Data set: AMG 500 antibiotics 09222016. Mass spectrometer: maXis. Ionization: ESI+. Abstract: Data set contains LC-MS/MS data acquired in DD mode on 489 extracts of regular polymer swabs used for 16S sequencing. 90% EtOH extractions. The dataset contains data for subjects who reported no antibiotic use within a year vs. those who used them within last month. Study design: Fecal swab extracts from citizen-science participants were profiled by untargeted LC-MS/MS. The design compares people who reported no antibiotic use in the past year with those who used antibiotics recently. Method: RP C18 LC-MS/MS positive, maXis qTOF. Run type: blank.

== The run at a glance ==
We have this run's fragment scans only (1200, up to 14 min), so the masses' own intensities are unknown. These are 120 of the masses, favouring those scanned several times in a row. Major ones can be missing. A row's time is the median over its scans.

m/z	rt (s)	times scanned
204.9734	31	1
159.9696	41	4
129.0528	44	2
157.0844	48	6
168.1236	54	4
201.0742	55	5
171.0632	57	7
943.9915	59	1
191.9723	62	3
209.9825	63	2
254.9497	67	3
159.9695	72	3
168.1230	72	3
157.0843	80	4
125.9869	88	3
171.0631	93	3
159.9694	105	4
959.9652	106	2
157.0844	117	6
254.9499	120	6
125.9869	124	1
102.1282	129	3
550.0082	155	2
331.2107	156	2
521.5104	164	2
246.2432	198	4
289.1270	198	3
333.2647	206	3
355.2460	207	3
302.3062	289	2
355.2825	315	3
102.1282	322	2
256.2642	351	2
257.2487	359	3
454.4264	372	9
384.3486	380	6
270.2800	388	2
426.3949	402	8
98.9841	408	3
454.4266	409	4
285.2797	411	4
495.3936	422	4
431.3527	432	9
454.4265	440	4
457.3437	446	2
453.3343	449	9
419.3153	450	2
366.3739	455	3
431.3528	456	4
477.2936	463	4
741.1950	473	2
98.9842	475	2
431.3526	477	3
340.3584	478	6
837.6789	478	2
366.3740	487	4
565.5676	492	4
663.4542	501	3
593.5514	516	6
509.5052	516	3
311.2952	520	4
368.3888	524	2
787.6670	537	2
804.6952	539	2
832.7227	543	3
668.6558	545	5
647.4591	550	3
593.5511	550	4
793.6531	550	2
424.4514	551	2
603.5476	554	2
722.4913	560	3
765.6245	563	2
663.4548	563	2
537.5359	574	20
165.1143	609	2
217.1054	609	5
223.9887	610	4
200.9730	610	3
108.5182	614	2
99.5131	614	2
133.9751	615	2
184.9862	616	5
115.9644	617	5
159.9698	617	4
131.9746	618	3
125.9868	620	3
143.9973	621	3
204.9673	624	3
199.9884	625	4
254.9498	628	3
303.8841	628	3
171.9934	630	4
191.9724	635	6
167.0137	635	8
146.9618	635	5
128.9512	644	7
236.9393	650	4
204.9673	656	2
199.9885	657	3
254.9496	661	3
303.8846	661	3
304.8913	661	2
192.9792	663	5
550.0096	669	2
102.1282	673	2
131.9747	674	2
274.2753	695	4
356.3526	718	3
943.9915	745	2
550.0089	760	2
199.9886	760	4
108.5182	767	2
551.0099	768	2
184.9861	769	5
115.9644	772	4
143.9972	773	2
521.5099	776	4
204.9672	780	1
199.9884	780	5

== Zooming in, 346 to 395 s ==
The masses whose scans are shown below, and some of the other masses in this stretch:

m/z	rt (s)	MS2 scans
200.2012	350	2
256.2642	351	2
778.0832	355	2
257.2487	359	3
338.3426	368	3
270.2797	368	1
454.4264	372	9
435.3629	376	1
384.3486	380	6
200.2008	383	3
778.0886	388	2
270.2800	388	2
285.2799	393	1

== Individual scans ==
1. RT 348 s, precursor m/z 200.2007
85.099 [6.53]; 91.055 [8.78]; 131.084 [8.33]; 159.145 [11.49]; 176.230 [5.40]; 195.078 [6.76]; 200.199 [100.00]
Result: Ion formula probably C12H26NO+.

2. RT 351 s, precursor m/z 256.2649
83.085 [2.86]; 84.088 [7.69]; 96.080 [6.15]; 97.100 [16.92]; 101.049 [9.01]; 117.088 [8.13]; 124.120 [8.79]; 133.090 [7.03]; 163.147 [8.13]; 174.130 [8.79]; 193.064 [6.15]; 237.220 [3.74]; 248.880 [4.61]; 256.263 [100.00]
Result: Ion formula probably C16H34NO+. This scan alone may not settle the call.

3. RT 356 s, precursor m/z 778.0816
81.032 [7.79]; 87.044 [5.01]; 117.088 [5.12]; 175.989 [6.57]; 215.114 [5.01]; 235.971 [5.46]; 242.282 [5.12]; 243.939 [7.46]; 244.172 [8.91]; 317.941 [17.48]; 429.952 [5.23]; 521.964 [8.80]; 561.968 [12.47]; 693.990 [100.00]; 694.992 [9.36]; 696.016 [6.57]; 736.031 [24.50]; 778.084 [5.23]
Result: Losses from the precursor: C3H6 to 736.031.

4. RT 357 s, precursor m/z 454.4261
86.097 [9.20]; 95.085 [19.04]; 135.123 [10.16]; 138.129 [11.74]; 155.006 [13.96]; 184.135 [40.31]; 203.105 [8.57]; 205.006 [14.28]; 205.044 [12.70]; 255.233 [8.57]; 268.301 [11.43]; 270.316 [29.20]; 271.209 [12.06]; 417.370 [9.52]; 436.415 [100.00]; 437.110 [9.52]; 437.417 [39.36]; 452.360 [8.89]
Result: Ion formula C28H56NO3+; adduct and structure open. Estimated probability 0.95.
Peak assignments:
86.097 C5H12N+
95.085 C7H11+
255.233 C16H31O2+ (C12H25NO lost)
268.301 C18H38N+ (C10H18O3 lost)
270.316 C18H40N+ (C10H16O3 lost)
436.415 C28H54NO2+ (H2O lost)

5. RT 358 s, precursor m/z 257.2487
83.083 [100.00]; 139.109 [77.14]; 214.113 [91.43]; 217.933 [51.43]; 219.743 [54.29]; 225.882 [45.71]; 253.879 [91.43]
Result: Ion formula probably C16H33O2+. This scan alone may not settle the call.

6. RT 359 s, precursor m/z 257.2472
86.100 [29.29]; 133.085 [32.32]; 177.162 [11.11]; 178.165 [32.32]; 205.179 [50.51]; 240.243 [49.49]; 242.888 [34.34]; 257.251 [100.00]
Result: Ion C16H33O2+, likely [M+H]+ of C16H32O2; structure open.

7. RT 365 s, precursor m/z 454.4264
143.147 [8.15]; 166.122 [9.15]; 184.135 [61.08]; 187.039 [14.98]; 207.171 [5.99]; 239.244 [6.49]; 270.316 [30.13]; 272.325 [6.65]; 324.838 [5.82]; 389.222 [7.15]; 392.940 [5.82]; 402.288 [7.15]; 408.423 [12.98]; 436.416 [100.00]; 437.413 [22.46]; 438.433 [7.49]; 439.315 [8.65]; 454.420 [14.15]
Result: Ion C28H56NO3+, likely [M+H]+ of C28H55NO3; structure open. Estimated probability 0.84.
Candidates for C28H55NO3 [M+H]+, with the chance of each:
10-(octadecylamino)-10-oxodecanoic acid, CCCCCCCCCCCCCCCCCCNC(=O)CCCCCCCCC(=O)O 0.29
not listed 0.71
Peak assignments:
166.122 C10H16NO+
270.316 C18H40N+ (C10H16O3 lost)
436.416 C28H54NO2+ (H2O lost)
454.420 C28H56NO3+ (precursor)

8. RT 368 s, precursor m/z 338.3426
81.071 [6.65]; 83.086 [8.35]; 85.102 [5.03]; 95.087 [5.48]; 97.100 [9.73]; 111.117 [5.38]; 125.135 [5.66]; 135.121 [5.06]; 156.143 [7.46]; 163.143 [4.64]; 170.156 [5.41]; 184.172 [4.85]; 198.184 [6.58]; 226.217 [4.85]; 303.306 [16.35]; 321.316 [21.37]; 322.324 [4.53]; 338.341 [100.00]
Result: Ion C22H44NO+, likely [M+H]+ of C22H43NO; structure open. Estimated probability 0.96.
Peak assignments:
83.086 C6H11+
97.100 C7H13+
111.117 C8H15+
198.184 C12H24NO+ (C10H20 lost)
226.217 C14H28NO+ (C8H16 lost)
303.306 C22H39+ (H2O + NH3 lost)
321.316 C22H41O+ (NH3 lost)
338.341 C22H44NO+ (precursor)

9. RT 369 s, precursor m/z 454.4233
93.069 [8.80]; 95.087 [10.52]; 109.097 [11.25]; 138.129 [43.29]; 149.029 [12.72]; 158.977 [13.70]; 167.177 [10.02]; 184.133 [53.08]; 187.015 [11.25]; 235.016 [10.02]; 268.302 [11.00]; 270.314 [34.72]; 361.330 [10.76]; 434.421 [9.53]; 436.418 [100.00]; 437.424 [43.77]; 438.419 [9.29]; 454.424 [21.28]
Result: Ion formula C28H56NO3+; adduct and structure open. This scan alone may not settle the call.

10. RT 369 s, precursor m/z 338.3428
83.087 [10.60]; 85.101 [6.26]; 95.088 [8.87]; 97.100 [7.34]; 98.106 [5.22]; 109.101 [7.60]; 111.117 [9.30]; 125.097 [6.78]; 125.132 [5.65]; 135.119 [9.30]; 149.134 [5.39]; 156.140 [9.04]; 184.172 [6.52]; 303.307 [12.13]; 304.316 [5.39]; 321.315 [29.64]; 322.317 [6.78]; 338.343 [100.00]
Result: A weak lead: FA 22:1 amide, C22H43NO, [M+H]+.

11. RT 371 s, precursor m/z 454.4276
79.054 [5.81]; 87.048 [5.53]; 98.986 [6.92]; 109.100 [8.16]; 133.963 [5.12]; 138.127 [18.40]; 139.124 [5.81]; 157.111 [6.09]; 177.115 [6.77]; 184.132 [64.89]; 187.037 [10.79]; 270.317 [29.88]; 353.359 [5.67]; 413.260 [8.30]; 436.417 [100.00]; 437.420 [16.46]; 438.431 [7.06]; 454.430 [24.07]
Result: Tentatively 10-(octadecylamino)-10-oxodecanoic acid, CCCCCCCCCCCCCCCCCCNC(=O)CCCCCCCCC(=O)O or a related isomer (C28H55NO3, [M+H]+). Estimated probability 0.62.
Peak assignments:
79.054 C6H7+
138.127 C9H16N+
184.132 C10H18NO2+
270.317 C18H40N+ (C10H16O3 lost)
436.417 C28H54NO2+ (H2O lost)
454.430 C28H56NO3+ (precursor)

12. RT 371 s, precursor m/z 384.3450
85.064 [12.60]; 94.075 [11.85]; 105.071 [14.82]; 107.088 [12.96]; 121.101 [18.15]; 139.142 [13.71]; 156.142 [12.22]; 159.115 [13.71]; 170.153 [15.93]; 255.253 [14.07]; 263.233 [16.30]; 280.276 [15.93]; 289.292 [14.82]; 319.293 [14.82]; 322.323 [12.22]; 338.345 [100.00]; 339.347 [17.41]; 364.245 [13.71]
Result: Ion formula probably C23H46NO3+. This scan alone may not settle the call.

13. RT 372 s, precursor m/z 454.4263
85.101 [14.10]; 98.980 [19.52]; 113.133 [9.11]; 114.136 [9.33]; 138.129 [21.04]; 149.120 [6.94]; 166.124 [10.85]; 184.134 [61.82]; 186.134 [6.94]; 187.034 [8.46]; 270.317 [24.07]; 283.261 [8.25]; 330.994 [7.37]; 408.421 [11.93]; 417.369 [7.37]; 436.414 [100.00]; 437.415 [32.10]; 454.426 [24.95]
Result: Ion formula C28H56NO3+; adduct and structure open. This scan alone may not settle the call. Estimated probability 0.96.
Candidates for C28H55NO3 [M+H]+, with the chance of each:
10-(octadecylamino)-10-oxodecanoic acid, CCCCCCCCCCCCCCCCCCNC(=O)CCCCCCCCC(=O)O 0.18
not listed 0.82
Peak assignments:
85.101 C6H13+
113.133 C8H17+
184.134 C10H18NO2+
270.317 C18H40N+ (C10H16O3 lost)
408.421 C27H54NO+ (CH2O2 lost)
436.414 C28H54NO2+ (H2O lost)
454.426 C28H56NO3+ (precursor)

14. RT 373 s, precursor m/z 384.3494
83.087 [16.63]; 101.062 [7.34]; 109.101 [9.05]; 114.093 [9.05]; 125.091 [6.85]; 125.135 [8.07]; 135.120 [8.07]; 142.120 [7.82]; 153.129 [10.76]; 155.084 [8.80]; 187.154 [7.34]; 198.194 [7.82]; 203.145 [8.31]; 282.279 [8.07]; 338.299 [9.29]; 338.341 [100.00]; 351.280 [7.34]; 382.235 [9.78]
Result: Ion formula probably C23H46NO3+. This scan alone may not settle the call. Estimated probability 0.85.
Peak assignments:
109.101 C8H13+
282.279 C18H36NO+ (C5H10O2 lost)
338.341 C22H44NO+ (CH2O2 lost)

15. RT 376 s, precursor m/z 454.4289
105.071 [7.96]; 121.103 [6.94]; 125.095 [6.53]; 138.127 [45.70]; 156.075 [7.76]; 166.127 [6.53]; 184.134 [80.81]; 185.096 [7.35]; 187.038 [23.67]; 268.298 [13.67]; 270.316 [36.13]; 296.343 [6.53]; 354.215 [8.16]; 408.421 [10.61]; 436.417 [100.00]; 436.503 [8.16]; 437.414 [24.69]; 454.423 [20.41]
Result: Tentatively 10-(octadecylamino)-10-oxodecanoic acid, CCCCCCCCCCCCCCCCCCNC(=O)CCCCCCCCC(=O)O or a related isomer (C28H55NO3, [M+H]+). Estimated probability 0.63.
Peak assignments:
138.127 C9H16N+
184.134 C10H18NO2+
268.298 C18H38N+ (C10H18O3 lost)
270.316 C18H40N+ (C10H16O3 lost)
408.421 C27H54NO+ (CH2O2 lost)
436.417 C28H54NO2+ (H2O lost)
454.423 C28H56NO3+ (precursor)

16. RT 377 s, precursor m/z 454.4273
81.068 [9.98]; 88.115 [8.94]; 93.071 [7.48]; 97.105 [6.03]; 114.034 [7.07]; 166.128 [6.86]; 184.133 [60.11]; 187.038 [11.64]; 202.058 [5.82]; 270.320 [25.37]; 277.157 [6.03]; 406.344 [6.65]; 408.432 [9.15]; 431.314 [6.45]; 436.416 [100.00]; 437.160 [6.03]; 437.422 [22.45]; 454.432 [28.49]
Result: Tentatively 10-(octadecylamino)-10-oxodecanoic acid, CCCCCCCCCCCCCCCCCCNC(=O)CCCCCCCCC(=O)O or a related isomer (C28H55NO3, [M+H]+). Estimated probability 0.60. Class: Fatty Acyls.
Peak assignments:
93.071 C7H9+
184.133 C10H18NO2+
436.416 C28H54NO2+ (H2O lost)

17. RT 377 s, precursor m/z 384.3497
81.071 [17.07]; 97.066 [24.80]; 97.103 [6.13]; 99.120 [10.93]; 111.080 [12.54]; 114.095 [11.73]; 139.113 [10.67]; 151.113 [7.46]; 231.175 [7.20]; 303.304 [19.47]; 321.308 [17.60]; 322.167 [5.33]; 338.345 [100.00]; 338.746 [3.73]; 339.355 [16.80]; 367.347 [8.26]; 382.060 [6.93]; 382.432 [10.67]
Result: Ion formula C23H46NO3+; adduct and structure open. This scan alone may not settle the call.

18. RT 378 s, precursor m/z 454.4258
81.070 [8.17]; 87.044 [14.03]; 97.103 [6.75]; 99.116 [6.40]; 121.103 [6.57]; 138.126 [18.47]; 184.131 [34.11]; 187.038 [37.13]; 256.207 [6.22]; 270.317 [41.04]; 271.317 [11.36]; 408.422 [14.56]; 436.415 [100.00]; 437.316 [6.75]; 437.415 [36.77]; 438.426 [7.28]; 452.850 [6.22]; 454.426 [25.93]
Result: Ion formula C28H56NO3+; adduct and structure open. This scan alone may not settle the call. Estimated probability 0.96.
Candidates for C28H55NO3 [M+H]+, with the chance of each:
10-(octadecylamino)-10-oxodecanoic acid, CCCCCCCCCCCCCCCCCCNC(=O)CCCCCCCCC(=O)O 0.18
not listed 0.82
Peak assignments:
81.070 C6H9+
87.044 C4H7O2+
270.317 C18H40N+ (C10H16O3 lost)
408.422 C27H54NO+ (CH2O2 lost)
436.415 C28H54NO2+ (H2O lost)
454.426 C28H56NO3+ (precursor)

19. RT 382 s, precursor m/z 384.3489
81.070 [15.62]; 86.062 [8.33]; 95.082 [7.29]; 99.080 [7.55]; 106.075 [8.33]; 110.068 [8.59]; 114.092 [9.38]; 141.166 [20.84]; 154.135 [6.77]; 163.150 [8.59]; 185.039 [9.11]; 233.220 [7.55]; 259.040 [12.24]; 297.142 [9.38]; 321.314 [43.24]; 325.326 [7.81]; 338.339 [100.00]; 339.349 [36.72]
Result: Ion formula probably C23H46NO3+.

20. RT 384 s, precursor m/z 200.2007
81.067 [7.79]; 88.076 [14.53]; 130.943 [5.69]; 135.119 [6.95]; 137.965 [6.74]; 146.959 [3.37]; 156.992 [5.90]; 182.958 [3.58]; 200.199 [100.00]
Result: Ion C12H26NO+, likely [M+H]+ of C12H25NO; structure open.

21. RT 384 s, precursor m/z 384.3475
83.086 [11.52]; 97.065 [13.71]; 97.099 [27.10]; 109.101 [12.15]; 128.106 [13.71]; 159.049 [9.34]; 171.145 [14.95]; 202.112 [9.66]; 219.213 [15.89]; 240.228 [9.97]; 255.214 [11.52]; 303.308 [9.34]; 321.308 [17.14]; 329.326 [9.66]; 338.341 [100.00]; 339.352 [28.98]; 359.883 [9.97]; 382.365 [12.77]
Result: Ion formula C23H46NO3+; adduct and structure open.

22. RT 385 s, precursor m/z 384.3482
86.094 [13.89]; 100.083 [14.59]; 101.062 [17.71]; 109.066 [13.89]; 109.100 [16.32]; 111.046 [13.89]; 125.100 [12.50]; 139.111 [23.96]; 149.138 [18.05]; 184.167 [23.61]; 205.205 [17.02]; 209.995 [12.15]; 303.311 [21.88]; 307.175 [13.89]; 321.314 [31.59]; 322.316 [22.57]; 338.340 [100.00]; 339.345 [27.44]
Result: Ion formula C23H46NO3+; adduct and structure open.

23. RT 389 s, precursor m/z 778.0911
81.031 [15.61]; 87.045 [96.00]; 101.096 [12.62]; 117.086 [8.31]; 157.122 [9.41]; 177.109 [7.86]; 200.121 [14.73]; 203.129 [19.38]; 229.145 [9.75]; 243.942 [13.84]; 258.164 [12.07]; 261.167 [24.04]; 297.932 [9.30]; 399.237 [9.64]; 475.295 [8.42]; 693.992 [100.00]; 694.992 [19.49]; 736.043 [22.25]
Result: Losses from the precursor: C3H6 to 736.043.

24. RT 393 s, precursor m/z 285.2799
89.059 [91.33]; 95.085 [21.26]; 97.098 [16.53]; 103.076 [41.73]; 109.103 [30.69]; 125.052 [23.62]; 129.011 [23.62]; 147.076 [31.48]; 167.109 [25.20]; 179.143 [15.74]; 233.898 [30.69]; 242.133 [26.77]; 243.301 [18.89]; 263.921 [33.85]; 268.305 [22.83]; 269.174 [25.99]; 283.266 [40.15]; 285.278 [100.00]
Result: Ion C18H37O2+, likely [M+H]+ of C18H36O2; structure open.

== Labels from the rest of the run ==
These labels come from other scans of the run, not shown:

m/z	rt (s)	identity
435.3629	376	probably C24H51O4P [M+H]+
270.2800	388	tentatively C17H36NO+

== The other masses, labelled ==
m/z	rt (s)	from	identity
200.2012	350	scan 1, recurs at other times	tentatively C12H26NO+ (perhaps background, or a peak's tail)
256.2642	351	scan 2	tentatively C16H34NO+
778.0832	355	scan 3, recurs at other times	unknown (perhaps background, or a peak's tail)
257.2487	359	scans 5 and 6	probably C16H32O2 [M+H]+
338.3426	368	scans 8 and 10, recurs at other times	tentatively FA 22:1 amide, C22H43NO [M+H]+, usually a lab contaminant (perhaps background, or a peak's tail)
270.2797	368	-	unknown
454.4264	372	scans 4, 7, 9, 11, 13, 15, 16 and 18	tentatively 10-(octadecylamino)-10-oxodecanoic acid or an isomer, C28H55NO3 [M+H]+, usually a lab contaminant
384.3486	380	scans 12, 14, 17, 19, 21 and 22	tentatively C23H46NO3+
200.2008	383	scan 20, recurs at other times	probably C12H25NO [M+H]+ (perhaps background, or a peak's tail)
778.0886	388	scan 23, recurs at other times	unknown (perhaps background, or a peak's tail)
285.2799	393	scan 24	probably C18H36O2 [M+H]+